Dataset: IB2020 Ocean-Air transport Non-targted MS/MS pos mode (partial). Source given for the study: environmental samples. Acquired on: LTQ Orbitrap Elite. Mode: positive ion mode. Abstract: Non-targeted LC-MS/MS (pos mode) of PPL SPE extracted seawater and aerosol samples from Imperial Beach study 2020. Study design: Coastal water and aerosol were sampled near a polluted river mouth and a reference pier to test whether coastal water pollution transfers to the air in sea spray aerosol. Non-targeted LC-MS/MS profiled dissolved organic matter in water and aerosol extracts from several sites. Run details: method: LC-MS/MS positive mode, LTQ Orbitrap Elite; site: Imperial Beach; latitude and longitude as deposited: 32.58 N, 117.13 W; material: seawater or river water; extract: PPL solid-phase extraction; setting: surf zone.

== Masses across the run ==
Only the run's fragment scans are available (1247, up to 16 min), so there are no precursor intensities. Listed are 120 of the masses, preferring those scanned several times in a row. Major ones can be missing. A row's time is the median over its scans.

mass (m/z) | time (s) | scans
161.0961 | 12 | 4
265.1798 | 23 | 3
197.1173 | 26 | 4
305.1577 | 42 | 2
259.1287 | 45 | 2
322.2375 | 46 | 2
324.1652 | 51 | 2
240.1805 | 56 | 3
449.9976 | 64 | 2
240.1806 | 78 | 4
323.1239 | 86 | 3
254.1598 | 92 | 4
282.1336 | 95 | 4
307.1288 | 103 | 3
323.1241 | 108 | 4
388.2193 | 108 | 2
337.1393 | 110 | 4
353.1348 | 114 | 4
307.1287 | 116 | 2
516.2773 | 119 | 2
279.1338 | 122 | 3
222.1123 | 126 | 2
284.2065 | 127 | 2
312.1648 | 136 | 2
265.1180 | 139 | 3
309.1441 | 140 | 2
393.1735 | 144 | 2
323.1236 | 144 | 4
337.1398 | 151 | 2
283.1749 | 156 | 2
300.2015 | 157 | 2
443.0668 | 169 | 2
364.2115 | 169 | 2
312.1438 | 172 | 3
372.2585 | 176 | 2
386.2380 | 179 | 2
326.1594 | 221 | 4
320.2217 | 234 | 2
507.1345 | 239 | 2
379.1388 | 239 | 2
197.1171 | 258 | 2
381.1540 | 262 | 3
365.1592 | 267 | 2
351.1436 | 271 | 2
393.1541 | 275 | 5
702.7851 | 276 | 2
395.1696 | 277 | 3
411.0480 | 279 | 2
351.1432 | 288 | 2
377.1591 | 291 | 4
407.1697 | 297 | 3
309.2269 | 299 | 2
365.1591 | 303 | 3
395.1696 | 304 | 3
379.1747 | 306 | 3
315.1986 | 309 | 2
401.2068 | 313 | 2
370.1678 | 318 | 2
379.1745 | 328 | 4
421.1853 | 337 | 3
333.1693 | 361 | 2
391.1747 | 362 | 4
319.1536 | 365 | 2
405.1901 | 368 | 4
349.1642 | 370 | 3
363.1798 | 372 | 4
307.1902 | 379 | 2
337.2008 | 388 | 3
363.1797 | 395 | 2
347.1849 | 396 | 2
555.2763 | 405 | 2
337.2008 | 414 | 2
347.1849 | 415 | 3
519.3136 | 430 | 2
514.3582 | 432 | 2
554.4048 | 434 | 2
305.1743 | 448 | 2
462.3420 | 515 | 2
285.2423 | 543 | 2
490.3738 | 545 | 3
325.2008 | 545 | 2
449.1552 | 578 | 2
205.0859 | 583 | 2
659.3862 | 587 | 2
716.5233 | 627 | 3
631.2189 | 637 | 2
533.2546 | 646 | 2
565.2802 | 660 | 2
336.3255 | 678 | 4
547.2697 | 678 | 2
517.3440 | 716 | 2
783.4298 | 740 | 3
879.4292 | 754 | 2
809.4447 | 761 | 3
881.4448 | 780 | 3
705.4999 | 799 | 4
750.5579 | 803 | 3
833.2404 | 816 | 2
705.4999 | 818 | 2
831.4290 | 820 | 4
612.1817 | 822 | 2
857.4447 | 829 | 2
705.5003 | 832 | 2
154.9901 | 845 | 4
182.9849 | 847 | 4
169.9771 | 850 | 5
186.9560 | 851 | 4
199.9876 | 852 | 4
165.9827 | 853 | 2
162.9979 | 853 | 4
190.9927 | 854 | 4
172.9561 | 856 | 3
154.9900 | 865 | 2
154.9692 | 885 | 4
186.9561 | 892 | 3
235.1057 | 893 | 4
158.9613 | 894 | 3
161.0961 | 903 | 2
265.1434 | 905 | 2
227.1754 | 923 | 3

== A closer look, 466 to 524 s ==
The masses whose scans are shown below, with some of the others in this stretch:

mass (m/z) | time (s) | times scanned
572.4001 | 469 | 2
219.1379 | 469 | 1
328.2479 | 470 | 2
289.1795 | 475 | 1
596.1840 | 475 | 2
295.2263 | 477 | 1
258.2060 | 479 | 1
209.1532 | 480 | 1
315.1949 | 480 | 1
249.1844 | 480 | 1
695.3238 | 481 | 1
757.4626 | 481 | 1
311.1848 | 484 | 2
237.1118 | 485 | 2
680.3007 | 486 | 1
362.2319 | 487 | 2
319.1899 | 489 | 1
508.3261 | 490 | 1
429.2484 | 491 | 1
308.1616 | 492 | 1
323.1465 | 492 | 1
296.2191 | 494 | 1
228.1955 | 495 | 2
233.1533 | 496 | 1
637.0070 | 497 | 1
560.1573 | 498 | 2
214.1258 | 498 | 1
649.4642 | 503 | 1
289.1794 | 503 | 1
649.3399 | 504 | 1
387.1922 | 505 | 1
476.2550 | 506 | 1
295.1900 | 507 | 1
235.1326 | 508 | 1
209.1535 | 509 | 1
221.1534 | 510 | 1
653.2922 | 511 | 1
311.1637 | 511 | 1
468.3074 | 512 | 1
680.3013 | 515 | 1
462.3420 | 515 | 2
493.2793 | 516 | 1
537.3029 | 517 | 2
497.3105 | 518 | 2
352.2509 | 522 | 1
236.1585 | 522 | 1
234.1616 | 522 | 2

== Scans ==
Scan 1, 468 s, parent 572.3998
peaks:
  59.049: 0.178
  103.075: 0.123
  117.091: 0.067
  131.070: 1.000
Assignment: Ion C27H58NO11+, likely [M+NH4]+ of C27H54O11; structure open. Likely class: Organooxygen compounds.
Structure candidates for C27H54O11 [M+NH4]+, most likely first:
- CC(O)COC(C)COC(C)COC(C)COC(C)COC(C)COC(C)COC(C)COC(C)C(=O)O (in silico), p=0.21
- CC(O)COC(C)COC(C)COC(C)C(=O)OC(C)COC(C)COC(C)COC(C)COC(C)CO, p=0.06
- CC(O)COC(C)COC(C)COC(C)COC(C)COC(C)COC(C)COC(C)COCCC(=O)O, p=0.04
- none of these, p=0.69
Annotated peaks:
- 59.049: C3H7O+
- 103.075: C5H11O2+
- 117.091: C6H13O2+
- 131.070: C6H11O3+

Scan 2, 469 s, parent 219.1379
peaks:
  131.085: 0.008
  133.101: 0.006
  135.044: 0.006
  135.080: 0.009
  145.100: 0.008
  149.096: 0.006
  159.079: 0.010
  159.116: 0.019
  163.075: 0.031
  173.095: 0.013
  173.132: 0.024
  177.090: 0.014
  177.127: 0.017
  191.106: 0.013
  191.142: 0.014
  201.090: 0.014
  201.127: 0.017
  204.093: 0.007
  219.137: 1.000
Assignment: Ion formula C14H19O2+; adduct and structure open.
Annotated peaks:
- 131.085: C10H11+ loss of C4H8O2
- 133.101: C10H13+ loss of C4H6O2
- 135.044: C8H7O2+ loss of C6H12
- 135.080: C9H11O+ loss of C5H8O
- 145.100: C11H13+ loss of C3H6O2
- 149.096: C10H13O+ loss of C4H6O
- 159.079: C11H11O+ loss of C3H8O
- 159.116: C12H15+ loss of C2H4O2
- 163.075: C10H11O2+ loss of C4H8
- 173.095: C12H13O+ loss of C2H6O
- 173.132: C13H17+ loss of CH2O2
- 177.090: C11H13O2+ loss of C3H6
- 177.127: C12H17O+ loss of C2H2O
- 191.106: C12H15O2+ loss of C2H4
- 191.142: C13H19O+ loss of CO
- 201.127: C14H17O+ loss of H2O
- 219.137: precursor

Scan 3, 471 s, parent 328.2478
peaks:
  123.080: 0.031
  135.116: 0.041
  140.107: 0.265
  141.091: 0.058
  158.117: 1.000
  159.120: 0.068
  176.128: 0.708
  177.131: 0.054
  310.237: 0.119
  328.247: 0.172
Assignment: [M+H]+ of C18H33NO4; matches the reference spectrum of CC(C)CC1NC(=O)CCCCCCCC(C)OC(=O)CC1O.
Annotated peaks:
- 123.080: C8H11O+
- 135.116: C10H15+ loss of C8H19NO4
- 140.107: C8H14NO+ loss of C10H20O3
- 158.117: C8H16NO2+ loss of C10H18O2
- 176.128: C8H18NO3+ loss of C10H16O
- 310.237: C18H32NO3+ loss of H2O
- 328.247: precursor

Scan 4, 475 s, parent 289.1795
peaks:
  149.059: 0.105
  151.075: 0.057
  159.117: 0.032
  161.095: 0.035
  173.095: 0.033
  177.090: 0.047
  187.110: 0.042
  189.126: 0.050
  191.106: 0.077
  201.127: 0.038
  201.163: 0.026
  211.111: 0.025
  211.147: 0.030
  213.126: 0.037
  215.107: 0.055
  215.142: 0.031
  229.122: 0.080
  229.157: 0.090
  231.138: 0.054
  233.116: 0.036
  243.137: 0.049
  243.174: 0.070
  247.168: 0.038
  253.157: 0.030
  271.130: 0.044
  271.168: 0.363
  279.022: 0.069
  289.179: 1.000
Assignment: Ion formula C18H25O3+; adduct and structure open.
Annotated peaks:
- 149.059: C9H9O2+ loss of C9H16O
- 151.075: C9H11O2+ loss of C9H14O
- 159.117: C12H15+ loss of C6H10O3
- 161.095: C11H13O+ loss of C7H12O2
- 173.095: C12H13O+ loss of C6H12O2
- 177.090: C11H13O2+ loss of C7H12O
- 187.110: C13H15O+ loss of C5H10O2
- 189.126: C13H17O+ loss of C5H8O2
- 191.106: C12H15O2+ loss of C6H10O
- 201.127: C14H17O+ loss of C4H8O2
- 201.163: C15H21+ loss of C3H4O3
- 211.111: C15H15O+
- 211.147: C16H19+ loss of C2H6O3
- 213.126: C15H17O+ loss of C3H8O2
- 215.142: C15H19O+ loss of C3H6O2
- 229.122: C15H17O2+ loss of C3H8O
- 229.157: C16H21O+ loss of C2H4O2
- 231.138: C15H19O2+ loss of C3H6O
- 233.116: C14H17O3+ loss of C4H8
- 243.137: C16H19O2+ loss of C2H6O
- 243.174: C17H23O+ loss of CH2O2
- 247.168: C16H23O2+ loss of C2H2O
- 253.157: C18H21O+ loss of 2 H2O
- 271.168: C18H23O2+ loss of H2O
- 289.179: precursor

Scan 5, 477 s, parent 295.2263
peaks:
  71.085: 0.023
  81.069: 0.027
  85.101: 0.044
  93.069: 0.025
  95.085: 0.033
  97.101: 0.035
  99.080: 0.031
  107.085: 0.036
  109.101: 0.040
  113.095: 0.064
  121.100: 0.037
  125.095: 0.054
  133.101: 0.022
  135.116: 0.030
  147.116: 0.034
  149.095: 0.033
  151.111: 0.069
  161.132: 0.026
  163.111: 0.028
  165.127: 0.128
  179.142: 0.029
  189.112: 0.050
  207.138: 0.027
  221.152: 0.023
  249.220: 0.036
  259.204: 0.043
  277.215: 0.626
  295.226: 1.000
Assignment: Ion C18H31O3+, likely [M+H]+ of C18H30O3; structure open.
Annotated peaks:
- 81.069: C6H9+
- 85.101: C6H13+
- 93.069: C7H9+
- 95.085: C7H11+
- 97.101: C7H13+ loss of C11H18O3
- 99.080: C6H11O+ loss of C12H20O2
- 107.085: C8H11+ loss of C10H20O3
- 109.101: C8H13+ loss of C10H18O3
- 113.095: C7H13O+ loss of C11H18O2
- 121.100: C9H13+ loss of C9H18O3
- 125.095: C8H13O+ loss of C10H18O2
- 135.116: C10H15+ loss of C8H16O3
- 147.116: C11H15+ loss of C7H16O3
- 149.095: C10H13O+ loss of C8H18O2
- 151.111: C10H15O+ loss of C8H16O2
- 161.132: C12H17+ loss of C6H14O3
- 163.111: C11H15O+ loss of C7H16O2
- 165.127: C11H17O+ loss of C7H14O2
- 179.142: C12H19O+ loss of C6H12O2
- 207.138: C13H19O2+ loss of C5H12O
- 249.220: C17H29O+ loss of CH2O2
- 259.204: C18H27O+ loss of 2 H2O
- 277.215: C18H29O2+ loss of H2O
- 295.226: precursor

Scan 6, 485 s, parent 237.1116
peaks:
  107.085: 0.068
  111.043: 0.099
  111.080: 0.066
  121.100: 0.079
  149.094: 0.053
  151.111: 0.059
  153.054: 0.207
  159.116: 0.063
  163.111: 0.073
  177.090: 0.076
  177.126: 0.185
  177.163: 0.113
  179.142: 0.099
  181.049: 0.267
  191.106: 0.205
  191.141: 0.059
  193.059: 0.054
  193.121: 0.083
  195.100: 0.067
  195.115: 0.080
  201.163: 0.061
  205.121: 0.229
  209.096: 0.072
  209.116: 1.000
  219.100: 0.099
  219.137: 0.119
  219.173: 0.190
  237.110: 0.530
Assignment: Ion formula C13H17O4+; adduct and structure open.
Annotated peaks:
- 107.085: C8H11+ loss of C5H6O4
- 111.043: C6H7O2+ loss of C7H10O2
- 111.080: C7H11O+ loss of C6H6O3
- 121.100: C9H13+ loss of C4H4O4
- 151.111: C10H15O+ loss of C3H2O3
- 153.054: C8H9O3+ loss of C5H8O
- 159.116: C12H15+ loss of CH2O4
- 163.111: C11H15O+ loss of C2H2O3
- 177.090: C11H13O2+ loss of C2H4O2
- 181.049: C9H9O4+ loss of C4H8
- 191.106: C12H15O2+ loss of CH2O2
- 193.121: C12H17O2+ loss of CO2
- 195.100: C11H15O3+ loss of C2H2O
- 209.116: C12H17O3+ loss of CO
- 219.100: C13H15O3+ loss of H2O
- 237.110: precursor

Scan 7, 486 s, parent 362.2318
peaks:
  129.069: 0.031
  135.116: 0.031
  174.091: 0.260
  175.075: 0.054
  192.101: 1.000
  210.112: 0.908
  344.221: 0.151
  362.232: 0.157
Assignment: Ion C21H32NO4+, likely [M+H]+ of C21H31NO4; structure open.
Annotated peaks:
- 174.091: C11H12NO+ loss of C10H20O3
- 175.075: C11H11O2+ loss of C10H21NO2
- 192.101: C11H14NO2+ loss of C10H18O2
- 210.112: C11H16NO3+ loss of C10H16O
- 344.221: C21H30NO3+ loss of H2O
- 362.232: precursor

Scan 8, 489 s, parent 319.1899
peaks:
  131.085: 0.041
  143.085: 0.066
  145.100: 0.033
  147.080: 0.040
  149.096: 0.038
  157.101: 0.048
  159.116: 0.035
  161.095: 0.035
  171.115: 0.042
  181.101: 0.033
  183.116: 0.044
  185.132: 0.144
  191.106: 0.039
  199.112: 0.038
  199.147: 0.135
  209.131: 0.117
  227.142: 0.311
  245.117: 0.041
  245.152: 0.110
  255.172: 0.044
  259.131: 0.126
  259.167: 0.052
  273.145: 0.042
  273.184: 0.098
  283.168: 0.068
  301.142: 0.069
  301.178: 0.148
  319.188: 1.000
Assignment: Ion formula C19H27O4+; adduct and structure open.
Annotated peaks:
- 131.085: C10H11+ loss of C9H16O4
- 143.085: C11H11+ loss of C8H16O4
- 145.100: C11H13+ loss of C8H14O4
- 147.080: C10H11O+ loss of C9H16O3
- 149.096: C10H13O+ loss of C9H14O3
- 157.101: C12H13+ loss of C7H14O4
- 159.116: C12H15+ loss of C7H12O4
- 161.095: C11H13O+ loss of C8H14O3
- 171.115: C13H15+ loss of C6H12O4
- 183.116: C14H15+ loss of C5H12O4
- 185.132: C14H17+ loss of C5H10O4
- 191.106: C12H15O2+ loss of C7H12O2
- 199.112: C14H15O+ loss of C5H12O3
- 199.147: C15H19+ loss of C4H8O4
- 209.131: C16H17+
- 227.142: C16H19O+ loss of C3H8O3
- 245.117: C15H17O3+ loss of C4H10O
- 245.152: C16H21O2+ loss of C3H6O2
- 259.131: C16H19O3+ loss of C3H8O
- 273.184: C18H25O2+ loss of CH2O2
- 283.168: C19H23O2+ loss of 2 H2O
- 301.178: C19H25O3+ loss of H2O
- 319.188: precursor

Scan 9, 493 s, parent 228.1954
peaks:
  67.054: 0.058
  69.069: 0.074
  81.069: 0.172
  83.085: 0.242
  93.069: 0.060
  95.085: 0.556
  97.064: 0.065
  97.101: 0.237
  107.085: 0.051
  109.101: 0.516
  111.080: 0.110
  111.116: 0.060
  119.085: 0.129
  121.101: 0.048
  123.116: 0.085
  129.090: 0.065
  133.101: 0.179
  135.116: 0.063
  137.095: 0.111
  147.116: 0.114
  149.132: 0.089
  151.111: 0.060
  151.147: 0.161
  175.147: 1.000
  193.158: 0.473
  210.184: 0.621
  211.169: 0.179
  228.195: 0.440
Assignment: Ion formula C13H26NO2+; adduct and structure open. Likely class: Fatty Acyls.
Annotated peaks:
- 67.054: C5H7+ loss of C8H19NO2
- 69.069: C5H9+ loss of C8H17NO2
- 81.069: C6H9+ loss of C7H17NO2
- 83.085: C6H11+ loss of C7H15NO2
- 93.069: C7H9+
- 95.085: C7H11+ loss of C6H15NO2
- 97.064: C6H9O+ loss of C7H17NO
- 97.101: C7H13+ loss of C6H13NO2
- 107.085: C8H11+
- 109.101: C8H13+ loss of C5H13NO2
- 111.080: C7H11O+ loss of C6H15NO
- 111.116: C8H15+ loss of C5H11NO2
- 119.085: C9H11+
- 121.101: C9H13+
- 123.116: C9H15+ loss of C4H11NO2
- 129.090: C7H13O2+ loss of C6H13N
- 133.101: C10H13+
- 135.116: C10H15+
- 147.116: C11H15+
- 149.132: C11H17+
- 151.111: C10H15O+
- 151.147: C11H19+ loss of C2H7NO2
- 175.147: C13H19+ loss of 2 H2O + NH3
- 193.158: C13H21O+ loss of H2O + NH3
- 210.184: C13H24NO+ loss of H2O
- 211.169: C13H23O2+ loss of NH3
- 228.195: precursor

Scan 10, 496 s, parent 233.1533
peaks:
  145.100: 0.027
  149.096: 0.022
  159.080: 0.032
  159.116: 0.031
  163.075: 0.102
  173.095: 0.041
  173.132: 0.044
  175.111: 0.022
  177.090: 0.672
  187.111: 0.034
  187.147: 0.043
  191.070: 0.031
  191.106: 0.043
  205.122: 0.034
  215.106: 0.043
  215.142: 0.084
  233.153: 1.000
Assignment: Ion formula C15H21O2+; adduct and structure open.
Annotated peaks:
- 145.100: C11H13+ loss of C4H8O2
- 159.080: C11H11O+ loss of C4H10O
- 159.116: C12H15+ loss of C3H6O2
- 163.075: C10H11O2+ loss of C5H10
- 173.095: C12H13O+ loss of C3H8O
- 173.132: C13H17+ loss of C2H4O2
- 177.090: C11H13O2+ loss of C4H8
- 187.111: C13H15O+ loss of C2H6O
- 187.147: C14H19+ loss of CH2O2
- 191.106: C12H15O2+ loss of C3H6
- 205.122: C13H17O2+ loss of C2H4
- 215.142: C15H19O+ loss of H2O
- 233.153: precursor

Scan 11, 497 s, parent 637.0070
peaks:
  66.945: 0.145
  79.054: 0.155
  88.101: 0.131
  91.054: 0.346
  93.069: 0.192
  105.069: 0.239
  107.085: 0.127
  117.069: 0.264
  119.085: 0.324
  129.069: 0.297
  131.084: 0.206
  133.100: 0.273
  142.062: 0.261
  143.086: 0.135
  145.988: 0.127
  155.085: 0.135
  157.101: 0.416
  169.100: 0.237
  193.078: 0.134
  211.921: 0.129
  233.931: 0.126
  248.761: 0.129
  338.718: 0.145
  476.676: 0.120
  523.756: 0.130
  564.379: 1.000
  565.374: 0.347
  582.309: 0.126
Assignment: By mass alone: 169.100 C13H13+, 157.101 C12H13+, 155.085 C12H11+, 129.069 C10H9+, 119.085 C9H11+, 117.069 C9H9+, 105.069 C8H9+, 93.069 C7H9+, 91.054 C7H7+, 79.054 C6H7+. Commonly read as 91.054 (benzyl or tropylium), though other structures fit.

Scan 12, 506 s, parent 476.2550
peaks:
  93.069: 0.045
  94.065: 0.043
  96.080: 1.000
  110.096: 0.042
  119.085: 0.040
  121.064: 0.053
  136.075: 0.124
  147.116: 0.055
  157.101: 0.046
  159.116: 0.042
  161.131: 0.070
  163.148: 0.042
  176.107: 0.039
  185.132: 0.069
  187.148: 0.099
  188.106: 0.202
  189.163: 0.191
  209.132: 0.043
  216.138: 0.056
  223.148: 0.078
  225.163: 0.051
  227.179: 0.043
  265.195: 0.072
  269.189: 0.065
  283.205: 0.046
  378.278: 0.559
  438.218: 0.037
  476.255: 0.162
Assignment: Neutral losses: H3PO4 to 378.278. By mass alone: 161.131 C12H17+, 147.116 C11H15+, 136.075 C8H10NO+, 121.064 C8H9O+, 96.080 C6H10N+. Ranked ion formulas (unconfirmed): C26H39NO5P+ 0.15.

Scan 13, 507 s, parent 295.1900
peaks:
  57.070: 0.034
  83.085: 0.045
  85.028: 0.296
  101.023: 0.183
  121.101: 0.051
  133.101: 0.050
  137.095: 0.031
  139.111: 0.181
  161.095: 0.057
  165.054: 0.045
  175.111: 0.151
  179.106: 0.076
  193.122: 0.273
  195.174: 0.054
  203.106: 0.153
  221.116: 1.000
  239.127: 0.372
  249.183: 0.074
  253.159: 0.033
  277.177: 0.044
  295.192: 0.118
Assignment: Ion C17H27O4+, likely [M+H]+ of C17H26O4; structure open.
Annotated peaks:
- 83.085: C6H11+
- 85.028: C4H5O2+
- 101.023: C4H5O3+ loss of C13H22O
- 121.101: C9H13+ loss of C8H14O4
- 133.101: C10H13+ loss of C7H14O4
- 139.111: C9H15O+ loss of C8H12O3
- 161.095: C11H13O+ loss of C6H14O3
- 165.054: C9H9O3+ loss of C8H18O
- 175.111: C12H15O+ loss of C5H12O3
- 179.106: C11H15O2+ loss of C6H12O2
- 193.122: C12H17O2+ loss of C5H10O2
- 195.174: C13H23O+ loss of C4H4O3
- 221.116: C13H17O3+ loss of C4H10O
- 239.127: C13H19O4+ loss of C4H8
- 249.183: C16H25O2+ loss of CH2O2
- 295.192: precursor

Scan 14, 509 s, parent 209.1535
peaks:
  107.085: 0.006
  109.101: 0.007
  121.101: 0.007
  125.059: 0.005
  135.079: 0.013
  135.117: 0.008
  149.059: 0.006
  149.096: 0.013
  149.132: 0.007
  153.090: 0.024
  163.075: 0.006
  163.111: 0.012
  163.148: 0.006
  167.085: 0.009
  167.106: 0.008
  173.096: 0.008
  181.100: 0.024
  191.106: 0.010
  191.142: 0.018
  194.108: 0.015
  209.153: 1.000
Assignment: Ion C13H21O2+, likely [M+H]+ of C13H20O2; structure open.
Annotated peaks:
- 107.085: C8H11+ loss of C5H10O2
- 109.101: C8H13+ loss of C5H8O2
- 121.101: C9H13+ loss of C4H8O2
- 125.059: C7H9O2+ loss of C6H12
- 135.079: C9H11O+ loss of C4H10O
- 135.117: C10H15+ loss of C3H6O2
- 149.096: C10H13O+ loss of C3H8O
- 149.132: C11H17+ loss of C2H4O2
- 153.090: C9H13O2+ loss of C4H8
- 163.111: C11H15O+ loss of C2H6O
- 163.148: C12H19+ loss of CH2O2
- 167.106: C10H15O2+ loss of C3H6
- 191.142: C13H19O+ loss of H2O
- 209.153: precursor

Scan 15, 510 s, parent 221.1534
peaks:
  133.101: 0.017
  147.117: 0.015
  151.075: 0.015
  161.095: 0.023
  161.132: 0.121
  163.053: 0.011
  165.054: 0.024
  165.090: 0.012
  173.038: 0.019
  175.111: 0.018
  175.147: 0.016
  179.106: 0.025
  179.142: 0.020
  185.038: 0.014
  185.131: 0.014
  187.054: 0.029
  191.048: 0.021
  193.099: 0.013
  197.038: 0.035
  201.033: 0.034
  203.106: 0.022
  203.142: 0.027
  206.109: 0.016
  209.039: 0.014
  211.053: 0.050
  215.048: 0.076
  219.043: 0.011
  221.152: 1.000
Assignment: Ion C14H21O2+, likely [M+H]+ of C14H20O2; structure open.

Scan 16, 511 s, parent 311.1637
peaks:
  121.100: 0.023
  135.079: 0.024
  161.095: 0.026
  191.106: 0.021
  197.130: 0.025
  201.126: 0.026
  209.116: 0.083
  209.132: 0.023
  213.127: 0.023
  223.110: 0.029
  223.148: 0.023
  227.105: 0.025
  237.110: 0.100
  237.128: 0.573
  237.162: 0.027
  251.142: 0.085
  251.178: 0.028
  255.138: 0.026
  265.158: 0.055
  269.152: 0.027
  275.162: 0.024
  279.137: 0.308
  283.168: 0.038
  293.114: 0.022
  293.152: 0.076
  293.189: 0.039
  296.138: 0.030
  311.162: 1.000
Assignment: Ion formula C20H23O3+; adduct and structure open.

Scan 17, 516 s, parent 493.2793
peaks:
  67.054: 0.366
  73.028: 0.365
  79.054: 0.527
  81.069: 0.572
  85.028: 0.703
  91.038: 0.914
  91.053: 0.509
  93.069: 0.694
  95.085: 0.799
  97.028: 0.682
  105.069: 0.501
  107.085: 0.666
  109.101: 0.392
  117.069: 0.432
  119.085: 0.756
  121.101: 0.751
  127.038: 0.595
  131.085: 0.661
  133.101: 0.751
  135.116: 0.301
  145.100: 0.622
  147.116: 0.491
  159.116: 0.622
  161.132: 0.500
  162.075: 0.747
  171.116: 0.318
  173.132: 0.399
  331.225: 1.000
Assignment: Ion formula C27H41O8+; adduct and structure open. This scan alone may not settle the call.
Annotated peaks:
- 67.054: C5H7+
- 73.028: C3H5O2+
- 79.054: C6H7+
- 81.069: C6H9+
- 85.028: C4H5O2+
- 91.038: C3H7O3+
- 91.053: C7H7+
- 93.069: C7H9+
- 95.085: C7H11+
- 97.028: C5H5O2+
- 105.069: C8H9+
- 107.085: C8H11+
- 109.101: C8H13+
- 117.069: C9H9+
- 119.085: C9H11+
- 121.101: C9H13+
- 127.038: C6H7O3+
- 131.085: C10H11+
- 133.101: C10H13+
- 135.116: C10H15+
- 145.100: C11H13+
- 147.116: C11H15+
- 159.116: C12H15+
- 161.132: C12H17+
- 171.116: C13H15+
- 173.132: C13H17+
- 331.225: C21H31O3+ loss of C6H10O5

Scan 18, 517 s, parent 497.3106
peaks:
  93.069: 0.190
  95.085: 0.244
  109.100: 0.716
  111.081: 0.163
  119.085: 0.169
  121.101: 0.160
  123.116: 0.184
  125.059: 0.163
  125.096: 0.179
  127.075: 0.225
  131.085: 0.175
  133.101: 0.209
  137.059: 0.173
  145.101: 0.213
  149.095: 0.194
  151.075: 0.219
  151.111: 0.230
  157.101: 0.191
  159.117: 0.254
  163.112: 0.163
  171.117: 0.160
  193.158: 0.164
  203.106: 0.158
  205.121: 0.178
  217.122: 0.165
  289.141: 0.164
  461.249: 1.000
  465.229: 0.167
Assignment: Tentative composition C27H45O8+.
Annotated peaks:
- 93.069: C7H9+
- 95.085: C7H11+
- 109.100: C8H13+
- 111.081: C7H11O+
- 119.085: C9H11+
- 121.101: C9H13+
- 123.116: C9H15+
- 125.059: C7H9O2+
- 125.096: C8H13O+
- 127.075: C7H11O2+
- 131.085: C10H11+
- 133.101: C10H13+
- 137.059: C8H9O2+
- 145.101: C11H13+
- 149.095: C10H13O+
- 151.075: C9H11O2+
- 151.111: C10H15O+
- 157.101: C12H13+
- 159.117: C12H15+
- 163.112: C11H15O+
- 171.117: C13H15+
- 193.158: C13H21O+
- 203.106: C13H15O2+
- 205.121: C13H17O2+
- 217.122: C14H17O2+

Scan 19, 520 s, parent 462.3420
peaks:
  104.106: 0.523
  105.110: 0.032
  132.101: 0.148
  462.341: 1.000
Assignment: [M+H]+ of C24H47NO7; a weak lead is LDGCC 14:0, CCCCCCCCCCCCCC(=O)OCC(O)COC(OCC[N+](C)(C)C)C(=O)[O-] or something close to it.
Annotated peaks:
- 104.106: C5H14NO+
- 132.101: C6H14NO2+
- 462.341: precursor

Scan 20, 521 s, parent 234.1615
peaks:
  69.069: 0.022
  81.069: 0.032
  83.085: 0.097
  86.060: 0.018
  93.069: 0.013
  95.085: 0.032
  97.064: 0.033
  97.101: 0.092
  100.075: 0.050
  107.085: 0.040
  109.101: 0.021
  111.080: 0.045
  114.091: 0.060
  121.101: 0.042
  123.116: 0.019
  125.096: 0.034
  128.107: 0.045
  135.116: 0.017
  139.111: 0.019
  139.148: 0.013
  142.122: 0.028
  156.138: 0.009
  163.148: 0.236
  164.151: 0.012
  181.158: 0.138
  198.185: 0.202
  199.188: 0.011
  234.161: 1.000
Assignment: Tentative composition C12H25ClNO+.
Annotated peaks:
- 69.069: C5H9+ loss of C7H16ClNO
- 81.069: C6H9+
- 83.085: C6H11+ loss of C6H14ClNO
- 86.060: C4H8NO+ loss of C8H17Cl
- 93.069: C7H9+
- 95.085: C7H11+
- 97.064: C6H9O+
- 97.101: C7H13+ loss of C5H12ClNO
- 100.075: C5H10NO+ loss of C7H15Cl
- 107.085: C8H11+
- 109.101: C8H13+
- 111.080: C7H11O+
- 114.091: C6H12NO+ loss of C6H13Cl
- 121.101: C9H13+
- 123.116: C9H15+
- 125.096: C8H13O+
- 128.107: C7H14NO+ loss of C5H11Cl
- 139.148: C10H19+ loss of C2H6ClNO
- 142.122: C8H16NO+ loss of C4H9Cl
- 198.185: C12H24NO+ loss of HCl
- 234.161: precursor

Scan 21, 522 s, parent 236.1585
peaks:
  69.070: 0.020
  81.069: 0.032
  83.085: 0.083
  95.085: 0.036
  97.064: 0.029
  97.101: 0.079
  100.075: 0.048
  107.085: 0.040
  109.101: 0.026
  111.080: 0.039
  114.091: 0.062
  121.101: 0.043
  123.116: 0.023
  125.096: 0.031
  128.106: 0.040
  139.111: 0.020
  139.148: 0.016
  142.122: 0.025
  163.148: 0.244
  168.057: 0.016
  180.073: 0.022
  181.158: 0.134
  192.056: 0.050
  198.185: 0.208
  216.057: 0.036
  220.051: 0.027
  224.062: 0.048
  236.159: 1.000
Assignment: Tentative composition C12H25ClNO+. What was isolated is the M+2 isotope of that ion.

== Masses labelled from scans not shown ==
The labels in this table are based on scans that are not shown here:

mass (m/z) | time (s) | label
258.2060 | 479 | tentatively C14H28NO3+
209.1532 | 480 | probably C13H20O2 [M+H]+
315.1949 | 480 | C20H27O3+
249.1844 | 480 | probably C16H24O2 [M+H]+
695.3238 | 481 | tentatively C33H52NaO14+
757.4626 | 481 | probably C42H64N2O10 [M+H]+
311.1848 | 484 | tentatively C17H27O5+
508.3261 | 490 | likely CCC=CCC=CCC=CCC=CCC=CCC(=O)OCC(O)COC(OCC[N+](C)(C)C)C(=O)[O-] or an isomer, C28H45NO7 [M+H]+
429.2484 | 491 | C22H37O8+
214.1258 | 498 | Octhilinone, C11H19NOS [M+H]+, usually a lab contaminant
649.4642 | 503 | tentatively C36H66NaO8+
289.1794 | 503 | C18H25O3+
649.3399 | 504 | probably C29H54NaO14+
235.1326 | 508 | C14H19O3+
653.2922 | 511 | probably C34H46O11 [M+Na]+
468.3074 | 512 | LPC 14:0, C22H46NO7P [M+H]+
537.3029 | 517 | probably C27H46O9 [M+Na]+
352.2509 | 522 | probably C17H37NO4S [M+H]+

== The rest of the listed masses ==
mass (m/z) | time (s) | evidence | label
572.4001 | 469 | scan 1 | probably C27H54O11 [M+NH4]+
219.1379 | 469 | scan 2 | C14H19O2+
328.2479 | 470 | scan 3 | putatively CC(C)CC1NC(=O)CCCCCCCC(C)OC(=O)CC1O, C18H33NO4 [M+H]+
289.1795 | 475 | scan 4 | C18H25O3+
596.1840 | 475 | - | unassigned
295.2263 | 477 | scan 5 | probably C18H30O3 [M+H]+
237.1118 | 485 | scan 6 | C13H17O4+
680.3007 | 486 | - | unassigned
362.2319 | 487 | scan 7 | probably C21H31NO4 [M+H]+
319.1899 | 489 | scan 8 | C19H27O4+
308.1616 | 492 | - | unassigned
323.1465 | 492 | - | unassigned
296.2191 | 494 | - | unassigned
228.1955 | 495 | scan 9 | C13H26NO2+
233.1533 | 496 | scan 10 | C15H21O2+
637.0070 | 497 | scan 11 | unassigned
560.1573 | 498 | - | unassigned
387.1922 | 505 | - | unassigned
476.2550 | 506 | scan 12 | unassigned
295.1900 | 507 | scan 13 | probably C17H26O4 [M+H]+
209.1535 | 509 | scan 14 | probably C13H20O2 [M+H]+
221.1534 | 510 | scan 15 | probably C14H20O2 [M+H]+
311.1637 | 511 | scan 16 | probably C20H23O3+
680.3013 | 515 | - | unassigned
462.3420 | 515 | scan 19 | tentatively LDGCC 14:0 or an isomer, C24H47NO7 [M+H]+
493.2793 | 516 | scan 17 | probably C27H41O8+
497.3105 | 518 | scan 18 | tentatively C27H45O8+
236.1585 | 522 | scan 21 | perhaps an isotope peak of C12H25ClNO+
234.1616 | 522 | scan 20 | tentatively C12H25ClNO+